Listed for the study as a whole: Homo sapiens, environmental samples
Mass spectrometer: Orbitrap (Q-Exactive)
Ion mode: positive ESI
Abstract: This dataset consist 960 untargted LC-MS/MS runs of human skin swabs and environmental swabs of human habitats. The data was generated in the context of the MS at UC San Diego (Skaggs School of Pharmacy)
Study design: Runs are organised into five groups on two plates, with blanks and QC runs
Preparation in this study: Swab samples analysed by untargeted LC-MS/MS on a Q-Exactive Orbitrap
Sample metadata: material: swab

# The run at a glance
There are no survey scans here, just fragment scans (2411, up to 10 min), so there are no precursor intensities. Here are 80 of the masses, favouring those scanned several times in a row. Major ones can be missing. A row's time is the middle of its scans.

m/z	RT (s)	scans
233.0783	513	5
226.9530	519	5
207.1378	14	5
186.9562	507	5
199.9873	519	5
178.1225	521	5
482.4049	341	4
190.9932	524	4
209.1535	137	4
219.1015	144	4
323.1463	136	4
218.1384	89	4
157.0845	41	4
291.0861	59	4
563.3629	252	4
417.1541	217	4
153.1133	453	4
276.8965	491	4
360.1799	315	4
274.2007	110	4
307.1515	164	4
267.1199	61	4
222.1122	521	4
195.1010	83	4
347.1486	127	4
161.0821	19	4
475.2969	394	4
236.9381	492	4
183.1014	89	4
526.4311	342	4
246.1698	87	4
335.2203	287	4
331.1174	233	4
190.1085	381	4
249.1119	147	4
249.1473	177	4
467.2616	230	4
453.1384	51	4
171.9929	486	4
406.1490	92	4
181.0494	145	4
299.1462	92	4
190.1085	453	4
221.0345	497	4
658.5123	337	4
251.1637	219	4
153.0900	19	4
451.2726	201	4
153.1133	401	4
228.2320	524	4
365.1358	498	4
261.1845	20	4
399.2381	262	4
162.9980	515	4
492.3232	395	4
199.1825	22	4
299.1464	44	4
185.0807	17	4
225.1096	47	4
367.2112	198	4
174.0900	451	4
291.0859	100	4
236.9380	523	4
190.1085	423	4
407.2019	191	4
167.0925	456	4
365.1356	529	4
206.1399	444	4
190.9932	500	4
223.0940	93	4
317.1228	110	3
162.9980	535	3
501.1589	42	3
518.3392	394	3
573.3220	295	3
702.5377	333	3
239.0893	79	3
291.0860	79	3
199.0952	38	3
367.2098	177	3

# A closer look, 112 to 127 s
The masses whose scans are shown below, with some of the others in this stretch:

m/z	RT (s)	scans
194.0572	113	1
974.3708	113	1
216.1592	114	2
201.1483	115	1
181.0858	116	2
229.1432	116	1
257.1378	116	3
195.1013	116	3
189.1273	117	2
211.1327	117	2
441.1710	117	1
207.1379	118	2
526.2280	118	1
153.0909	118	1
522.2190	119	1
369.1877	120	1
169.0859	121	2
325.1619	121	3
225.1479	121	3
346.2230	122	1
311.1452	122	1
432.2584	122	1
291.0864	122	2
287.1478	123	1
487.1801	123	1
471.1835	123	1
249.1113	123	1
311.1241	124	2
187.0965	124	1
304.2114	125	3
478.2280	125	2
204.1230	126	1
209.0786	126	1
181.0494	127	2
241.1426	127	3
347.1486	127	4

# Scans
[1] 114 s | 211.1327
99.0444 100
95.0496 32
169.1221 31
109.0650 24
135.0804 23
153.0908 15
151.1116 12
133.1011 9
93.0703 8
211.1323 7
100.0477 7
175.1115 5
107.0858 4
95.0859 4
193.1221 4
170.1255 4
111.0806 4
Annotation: The ion is C12H19O3+. (p = 1.00).
Peaks: 211.1323: C12H19O3+ precursor | 193.1221: C12H17O2+ (loss of H2O) | 175.1115: C12H15O+ (loss of 2 H2O) | 169.1221: C10H17O2+ (loss of C2H2O) | 151.1116: C10H15O+ (loss of C2H4O2) | 109.0650: C7H9O+ | 107.0858: C8H11+ | 99.0444: C5H7O2+ | 95.0859: C7H11+ | 95.0496: C6H7O+ | 93.0703: C7H9+

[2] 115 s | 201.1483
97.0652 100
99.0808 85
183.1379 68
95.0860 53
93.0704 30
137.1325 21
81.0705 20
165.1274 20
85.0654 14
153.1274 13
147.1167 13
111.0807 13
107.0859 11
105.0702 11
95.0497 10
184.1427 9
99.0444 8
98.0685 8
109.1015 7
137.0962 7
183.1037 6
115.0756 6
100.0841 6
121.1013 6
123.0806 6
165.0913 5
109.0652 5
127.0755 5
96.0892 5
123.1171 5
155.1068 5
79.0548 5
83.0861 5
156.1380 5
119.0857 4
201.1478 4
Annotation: Ion C11H21O3+, likely [M+H]+ of C11H20O3; structure open. (p = 0.99).
Peaks: 201.1478: C11H21O3+ precursor | 183.1379: C11H19O2+ (loss of H2O) | 165.1274: C11H17O+ (loss of 2 H2O) | 155.1068: C9H15O2+ (loss of C2H6O) | 153.1274: C10H17O+ (loss of CH4O2) | 147.1167: C11H15+ (loss of 3 H2O) | 137.1325: C10H17+ (loss of CH2O2 + H2O) | 137.0962: C9H13O+ | 127.0755: C7H11O2+ (loss of C4H10O) | 123.1171: C9H15+ (loss of C2H6O3) | 119.0857: C9H11+ | 115.0756: C6H11O2+ (loss of C5H10O) | 111.0807: C7H11O+ (loss of C4H10O2) | 109.1015: C8H13+ (loss of C3H8O3) | 109.0652: C7H9O+ | 107.0859: C8H11+ | 105.0702: C8H9+ | 99.0808: C6H11O+ | 99.0444: C5H7O2+ | 97.0652: C6H9O+ | 95.0860: C7H11+ | 95.0497: C6H7O+ | 93.0704: C7H9+ | 85.0654: C5H9O+ | 83.0861: C6H11+ | 81.0705: C6H9+ | 79.0548: C6H7+

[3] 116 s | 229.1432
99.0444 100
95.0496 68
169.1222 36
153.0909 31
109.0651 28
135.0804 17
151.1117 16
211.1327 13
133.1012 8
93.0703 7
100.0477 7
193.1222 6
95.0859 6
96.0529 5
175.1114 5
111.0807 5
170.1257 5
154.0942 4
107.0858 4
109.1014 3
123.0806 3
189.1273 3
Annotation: The ion is C12H21O4+. (p = 1.00).
Peaks: 211.1327: C12H19O3+ (loss of H2O) | 193.1222: C12H17O2+ (loss of 2 H2O) | 175.1114: C12H15O+ (loss of 3 H2O) | 169.1222: C10H17O2+ (loss of C2H4O2) | 151.1117: C10H15O+ (loss of C2H6O3) | 111.0807: C7H11O+ | 109.0651: C7H9O+ | 107.0858: C8H11+ | 99.0444: C5H7O2+ | 95.0859: C7H11+ | 95.0496: C6H7O+ | 93.0703: C7H9+

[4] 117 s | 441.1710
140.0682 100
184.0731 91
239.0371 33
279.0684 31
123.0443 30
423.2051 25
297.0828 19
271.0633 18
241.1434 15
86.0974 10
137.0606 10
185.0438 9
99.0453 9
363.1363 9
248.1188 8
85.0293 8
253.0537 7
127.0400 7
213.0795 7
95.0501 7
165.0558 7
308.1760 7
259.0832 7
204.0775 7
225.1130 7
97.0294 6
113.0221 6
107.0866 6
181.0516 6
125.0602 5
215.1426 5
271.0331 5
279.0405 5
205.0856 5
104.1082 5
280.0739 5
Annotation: By mass alone: 125.0602 C7H9O2+, 123.0443 C7H7O2+.

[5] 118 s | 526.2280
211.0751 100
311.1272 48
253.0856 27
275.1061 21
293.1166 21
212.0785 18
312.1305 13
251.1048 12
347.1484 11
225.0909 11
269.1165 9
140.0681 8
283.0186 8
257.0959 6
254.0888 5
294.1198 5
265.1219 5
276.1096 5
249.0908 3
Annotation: Ion C25H36NO11+, likely [M+NH4]+ of C25H32O11; structure open. (p = 0.99). Class: Diarylheptanoids.
Peaks: 347.1484: C19H23O6+ | 275.1061: C19H15O2+ | 269.1165: C17H17O3+ | 265.1219: C18H17O2+ | 257.0959: C19H13O+ | 253.0856: C16H13O3+ | 225.0909: C15H13O2+ | 211.0751: C14H11O2+

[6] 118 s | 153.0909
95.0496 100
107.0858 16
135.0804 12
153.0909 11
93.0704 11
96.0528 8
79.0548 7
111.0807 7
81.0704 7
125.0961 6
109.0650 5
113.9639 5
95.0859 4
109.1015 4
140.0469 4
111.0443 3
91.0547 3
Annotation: The ion is C9H13O2+. (p = 1.00).
Peaks: 111.0807: C7H11O+ (loss of C2H2O) | 109.1015: C8H13+ (loss of CO2) | 109.0650: C7H9O+ (loss of C2H4O) | 107.0858: C8H11+ (loss of CH2O2) | 95.0859: C7H11+ (loss of C2H2O2) | 95.0496: C6H7O+ (loss of C3H6O) | 93.0704: C7H9+ (loss of C2H4O2) | 81.0704: C6H9+ (loss of C3H4O2) | 79.0548: C6H7+ (loss of C3H6O2)

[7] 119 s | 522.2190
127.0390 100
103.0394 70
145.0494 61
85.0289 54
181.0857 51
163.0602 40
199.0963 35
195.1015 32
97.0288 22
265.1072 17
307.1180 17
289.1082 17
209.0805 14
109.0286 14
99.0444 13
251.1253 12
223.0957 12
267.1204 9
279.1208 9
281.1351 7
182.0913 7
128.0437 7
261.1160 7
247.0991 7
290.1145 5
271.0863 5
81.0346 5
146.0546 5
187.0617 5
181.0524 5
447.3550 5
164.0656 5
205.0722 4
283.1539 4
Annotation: Ion C22H36NO13+, likely [M+NH4]+ of C22H32O13; structure open. (p = 0.99).
Peaks: 265.1072: C14H17O5+ | 223.0957: C12H15O4+ | 209.0805: C11H13O4+ | 199.0963: C10H15O4+ | 195.1015: C11H15O3+ | 181.0857: C10H13O3+ | 163.0602: C6H11O5+ | 145.0494: C6H9O4+ | 127.0390: C6H7O3+ | 109.0286: C6H5O2+ | 103.0394: C4H7O3+ | 99.0444: C5H7O2+ | 97.0288: C5H5O2+ | 85.0289: C4H5O2+

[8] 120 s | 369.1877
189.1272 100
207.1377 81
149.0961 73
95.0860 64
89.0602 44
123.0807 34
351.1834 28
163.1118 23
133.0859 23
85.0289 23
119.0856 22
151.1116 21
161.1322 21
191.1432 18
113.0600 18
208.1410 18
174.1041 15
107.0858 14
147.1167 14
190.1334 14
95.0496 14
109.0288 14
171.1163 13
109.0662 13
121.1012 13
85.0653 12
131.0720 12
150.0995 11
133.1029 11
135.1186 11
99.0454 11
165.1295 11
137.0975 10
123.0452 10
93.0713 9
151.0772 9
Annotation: By mass alone: 171.1163 C13H15+, 163.1118 C11H15O+, 161.1322 C12H17+, 151.1116 C10H15O+, 147.1167 C11H15+, 119.0856 C9H11+, 113.0600 C6H9O2+, 109.0288 C6H5O2+, 107.0858 C8H11+, 95.0860 C7H11+, 95.0496 C6H7O+, 89.0602 C4H9O2+, 85.0653 C5H9O+, 85.0289 C4H5O2+. Candidate ion formulas, none certain: C17H30NaO7+ 0.08.

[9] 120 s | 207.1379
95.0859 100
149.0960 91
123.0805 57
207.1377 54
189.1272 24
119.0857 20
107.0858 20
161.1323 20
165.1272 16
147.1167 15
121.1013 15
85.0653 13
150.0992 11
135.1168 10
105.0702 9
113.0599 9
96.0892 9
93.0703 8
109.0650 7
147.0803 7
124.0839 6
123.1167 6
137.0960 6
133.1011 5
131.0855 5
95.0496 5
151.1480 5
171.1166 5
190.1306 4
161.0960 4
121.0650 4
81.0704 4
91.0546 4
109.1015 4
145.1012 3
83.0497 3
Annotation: The ion is C13H19O2+. (p = 1.00).
Peaks: 207.1377: C13H19O2+ precursor | 189.1272: C13H17O+ (loss of H2O) | 171.1166: C13H15+ (loss of 2 H2O) | 165.1272: C11H17O+ (loss of C2H2O) | 161.1323: C12H17+ (loss of CH2O2) | 161.0960: C11H13O+ (loss of C2H6O) | 151.1480: C11H19+ (loss of C2O2) | 147.1167: C11H15+ (loss of C2H4O2) | 147.0803: C10H11O+ (loss of C3H8O) | 137.0960: C9H13O+ (loss of C4H6O) | 135.1168: C10H15+ (loss of C3H4O2) | 131.0855: C10H11+ (loss of C3H8O2) | 123.1167: C9H15+ (loss of C4H4O2) | 119.0857: C9H11+ (loss of C4H8O2) | 113.0599: C6H9O2+ (loss of C7H10) | 109.0650: C7H9O+ (loss of C6H10O) | 107.0858: C8H11+ | 105.0702: C8H9+ | 95.0859: C7H11+ | 95.0496: C6H7O+ | 93.0703: C7H9+ | 85.0653: C5H9O+

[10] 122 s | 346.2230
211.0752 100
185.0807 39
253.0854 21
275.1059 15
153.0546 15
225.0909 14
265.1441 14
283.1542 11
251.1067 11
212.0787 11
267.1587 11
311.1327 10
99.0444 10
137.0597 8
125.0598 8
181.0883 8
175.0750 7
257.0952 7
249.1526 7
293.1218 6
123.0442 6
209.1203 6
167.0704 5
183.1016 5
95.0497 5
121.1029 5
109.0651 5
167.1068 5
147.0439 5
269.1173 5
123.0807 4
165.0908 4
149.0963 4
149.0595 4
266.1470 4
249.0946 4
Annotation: Best ion formula, uncertain: C17H32NO6+. The call may need more than this one scan. Much of the strong signal is not assigned to this ion.

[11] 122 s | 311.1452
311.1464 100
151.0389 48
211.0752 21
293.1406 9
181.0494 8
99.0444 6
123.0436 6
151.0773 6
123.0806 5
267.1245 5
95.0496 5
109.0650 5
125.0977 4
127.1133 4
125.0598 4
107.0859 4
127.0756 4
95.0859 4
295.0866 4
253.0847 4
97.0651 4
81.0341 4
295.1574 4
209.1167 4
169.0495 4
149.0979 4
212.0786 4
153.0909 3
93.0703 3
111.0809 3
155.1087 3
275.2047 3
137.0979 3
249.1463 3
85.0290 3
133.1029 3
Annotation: By mass alone: 127.0756 C7H11O2+, 125.0598 C7H9O2+, 111.0809 C7H11O+, 109.0650 C7H9O+, 107.0859 C8H11+, 99.0444 C5H7O2+, 97.0651 C6H9O+, 95.0859 C7H11+, 95.0496 C6H7O+, 93.0703 C7H9+, 85.0290 C4H5O2+, 81.0341 C5H5O+.

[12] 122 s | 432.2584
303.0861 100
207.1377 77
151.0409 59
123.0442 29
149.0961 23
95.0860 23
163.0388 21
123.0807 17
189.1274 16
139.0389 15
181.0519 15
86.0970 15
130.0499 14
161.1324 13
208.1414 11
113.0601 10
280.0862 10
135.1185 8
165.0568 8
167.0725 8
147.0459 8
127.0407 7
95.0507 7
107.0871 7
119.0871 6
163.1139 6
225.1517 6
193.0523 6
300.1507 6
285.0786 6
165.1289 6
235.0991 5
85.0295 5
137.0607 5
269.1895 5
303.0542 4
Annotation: Best ion formula, uncertain: C21H38NO8+. The call may need more than this one scan. (p = 0.56).
Peaks: 269.1895: C19H25O+ | 207.1377: C13H19O2+ | 189.1274: C13H17O+ | 181.0519: C12H7NO+• | 163.0388: C9H7O3+ | 161.1324: C12H17+ | 139.0389: C7H7O3+ | 137.0607: C8H9O2+ | 123.0442: C7H7O2+ | 113.0601: C6H9O2+ | 95.0860: C7H11+

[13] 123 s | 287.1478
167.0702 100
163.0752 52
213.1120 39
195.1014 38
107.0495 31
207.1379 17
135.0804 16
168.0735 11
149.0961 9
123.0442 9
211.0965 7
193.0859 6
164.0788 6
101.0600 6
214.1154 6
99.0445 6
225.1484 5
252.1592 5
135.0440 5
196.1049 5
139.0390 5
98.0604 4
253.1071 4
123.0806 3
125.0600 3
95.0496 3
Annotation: Ion C14H23O6+, likely [M+H]+ of C14H22O6; structure open. (p = 0.88).
Structure candidates for C14H22O6 [M+H]+, most likely first: COc1cc(CCCO)cc(OC)c1OC(CO)CO (0.14) | none of these (0.86)
Peaks: 225.1484: C13H21O3+ (loss of CH2O3) | 213.1120: C11H17O4+ (loss of C3H6O2) | 211.0965: C11H15O4+ (loss of C3H8O2) | 207.1379: C13H19O2+ (loss of CH4O4) | 195.1014: C11H15O3+ (loss of C3H8O3) | 193.0859: C11H13O3+ | 167.0702: C9H11O3+ | 139.0390: C7H7O3+ | 135.0440: C8H7O2+ | 123.0442: C7H7O2+ | 107.0495: C7H7O+ | 101.0600: C5H9O2+ | 99.0445: C5H7O2+

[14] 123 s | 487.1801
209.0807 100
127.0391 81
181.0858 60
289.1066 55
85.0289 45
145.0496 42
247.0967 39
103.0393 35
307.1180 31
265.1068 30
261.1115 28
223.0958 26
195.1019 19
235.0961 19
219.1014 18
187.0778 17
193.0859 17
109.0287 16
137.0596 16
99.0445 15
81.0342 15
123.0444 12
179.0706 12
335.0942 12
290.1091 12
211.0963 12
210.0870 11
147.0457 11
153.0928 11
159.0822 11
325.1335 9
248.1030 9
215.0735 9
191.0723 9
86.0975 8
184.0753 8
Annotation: Appears at about the same time as scan 7, and the two masses fit one molecule, C22H32O13, as [M+NH4]+ there and [M+H-H2O]+ here. The ion is then C22H31O12+.
Peaks: 307.1180: C16H19O6+ | 289.1066: C16H17O5+ | 265.1068: C14H17O5+ | 261.1115: C15H17O4+ | 247.0967: C14H15O4+ | 235.0961: C13H15O4+ | 223.0958: C12H15O4+ | 219.1014: C13H15O3+ | 211.0963: C11H15O4+ | 209.0807: C11H13O4+ | 195.1019: C11H15O3+ | 193.0859: C11H13O3+ | 181.0858: C10H13O3+ | 179.0706: C10H11O3+ | 145.0496: C6H9O4+ | 137.0596: C8H9O2+ | 127.0391: C6H7O3+ | 123.0444: C7H7O2+ | 109.0287: C6H5O2+ | 103.0393: C4H7O3+ | 99.0445: C5H7O2+ | 85.0289: C4H5O2+ | 81.0342: C5H5O+

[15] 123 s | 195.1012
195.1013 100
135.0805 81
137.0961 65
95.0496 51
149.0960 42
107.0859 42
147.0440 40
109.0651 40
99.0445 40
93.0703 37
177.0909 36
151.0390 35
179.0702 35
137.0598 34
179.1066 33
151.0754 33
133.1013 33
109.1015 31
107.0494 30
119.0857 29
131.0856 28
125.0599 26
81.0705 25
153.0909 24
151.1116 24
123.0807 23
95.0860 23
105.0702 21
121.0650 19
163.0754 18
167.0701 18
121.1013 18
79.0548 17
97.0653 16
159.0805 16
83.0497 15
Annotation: The ion is C11H15O3+. (p = 1.00).
Peaks: 195.1013: C11H15O3+ precursor | 179.0702: C10H11O3+ (loss of CH4) | 177.0909: C11H13O2+ (loss of H2O) | 167.0701: C9H11O3+ (loss of C2H4) | 163.0754: C10H11O2+ (loss of CH4O) | 159.0805: C11H11O+ (loss of 2 H2O) | 151.1116: C10H15O+ (loss of CO2) | 151.0754: C9H11O2+ (loss of C2H4O) | 151.0390: C8H7O3+ (loss of C3H8) | 147.0440: C9H7O2+ | 137.0961: C9H13O+ (loss of C2H2O2) | 137.0598: C8H9O2+ (loss of C3H6O) | 131.0856: C10H11+ (loss of CH2O2 + H2O) | 125.0599: C7H9O2+ (loss of C4H6O) | 121.0650: C8H9O+ (loss of C3H6O2) | 119.0857: C9H11+ (loss of C2H4O3) | 109.1015: C8H13+ (loss of C3H2O3) | 109.0651: C7H9O+ (loss of C4H6O2) | 107.0859: C8H11+ (loss of C3H4O3) | 107.0494: C7H7O+ (loss of C4H8O2) | 105.0702: C8H9+ (loss of C3H6O3) | 99.0445: C5H7O2+ (loss of C6H8O) | 97.0653: C6H9O+ (loss of C5H6O2) | 95.0860: C7H11+ | 95.0496: C6H7O+ | 93.0703: C7H9+ | 83.0497: C5H7O+ | 81.0705: C6H9+ | 79.0548: C6H7+

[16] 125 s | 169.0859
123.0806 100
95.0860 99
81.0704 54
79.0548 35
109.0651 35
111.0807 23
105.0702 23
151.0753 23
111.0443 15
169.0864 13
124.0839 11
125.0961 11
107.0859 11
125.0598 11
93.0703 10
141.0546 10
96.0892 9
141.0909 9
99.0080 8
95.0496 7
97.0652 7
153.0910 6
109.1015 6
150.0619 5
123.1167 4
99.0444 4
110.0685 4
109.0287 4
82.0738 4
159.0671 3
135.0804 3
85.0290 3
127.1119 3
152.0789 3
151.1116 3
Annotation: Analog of Terrein (CCCC1CC(=O)C(=O)C1=O); mass difference +14.0157, +CH2. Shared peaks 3, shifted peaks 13. That gives C9H12O3 ([M+H]+). The formula is firmer than the structure.
Peaks: 169.0864: C9H13O3+ precursor | 151.0753: C9H11O2+ (loss of H2O) | 141.0909: C8H13O2+ (loss of CO) | 125.0598: C7H9O2+ (loss of C2H4O) | 111.0807: C7H11O+ (loss of C2H2O2) | 111.0443: C6H7O2+ (loss of C3H6O) | 109.0651: C7H9O+ (loss of C2H4O2) | 109.0287: C6H5O2+ (loss of C3H8O) | 107.0859: C8H11+ (loss of CH2O3) | 105.0702: C8H9+ (loss of CH2O2 + H2O) | 99.0444: C5H7O2+ (loss of C4H6O) | 99.0080: C4H3O3+ (loss of C5H10) | 97.0652: C6H9O+ (loss of C3H4O2) | 95.0860: C7H11+ (loss of C2H2O3) | 95.0496: C6H7O+ (loss of C3H6O2) | 93.0703: C7H9+ (loss of C2H4O3) | 85.0290: C4H5O2+ (loss of C5H8O) | 81.0704: C6H9+ (loss of C3H4O3) | 79.0548: C6H7+ (loss of C3H6O3)

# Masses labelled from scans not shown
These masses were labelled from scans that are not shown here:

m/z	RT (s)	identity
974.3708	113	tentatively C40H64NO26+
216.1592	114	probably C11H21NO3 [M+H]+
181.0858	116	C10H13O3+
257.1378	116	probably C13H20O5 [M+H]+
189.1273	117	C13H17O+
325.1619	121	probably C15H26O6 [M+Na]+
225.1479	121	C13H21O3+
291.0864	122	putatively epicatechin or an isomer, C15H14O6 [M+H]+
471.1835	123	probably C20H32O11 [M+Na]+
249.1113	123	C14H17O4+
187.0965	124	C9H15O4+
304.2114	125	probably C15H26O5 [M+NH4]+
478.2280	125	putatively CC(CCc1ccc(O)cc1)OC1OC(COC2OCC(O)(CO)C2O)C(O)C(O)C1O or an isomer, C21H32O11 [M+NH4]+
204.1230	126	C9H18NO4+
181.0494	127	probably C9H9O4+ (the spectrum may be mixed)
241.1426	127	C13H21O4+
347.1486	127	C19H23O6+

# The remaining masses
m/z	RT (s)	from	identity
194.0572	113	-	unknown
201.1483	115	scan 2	probably C11H20O3 [M+H]+
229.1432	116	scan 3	C12H21O4+
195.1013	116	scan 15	C11H15O3+
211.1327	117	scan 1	C12H19O3+
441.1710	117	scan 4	unknown
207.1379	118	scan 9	C13H19O2+
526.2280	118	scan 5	probably C25H32O11 [M+NH4]+
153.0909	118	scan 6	C9H13O2+
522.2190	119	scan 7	probably C22H32O13 [M+NH4]+
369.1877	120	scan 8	unknown
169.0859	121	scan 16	probably C9H12O3 [M+H]+
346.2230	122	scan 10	tentatively C17H32NO6+ (the spectrum may be mixed)
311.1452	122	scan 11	unknown
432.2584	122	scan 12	tentatively C21H38NO8+
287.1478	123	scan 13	probably C14H22O6 [M+H]+
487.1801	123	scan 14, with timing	probably [M+H-H2O]+ of the molecule that gives 522.2190 (C22H32O13)
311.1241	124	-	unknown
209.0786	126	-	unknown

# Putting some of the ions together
- At 119 s, 2 masses probably come from one molecule, C22H32O13: 522.2190 [M+NH4]+ and 487.1801 [M+H-H2O]+.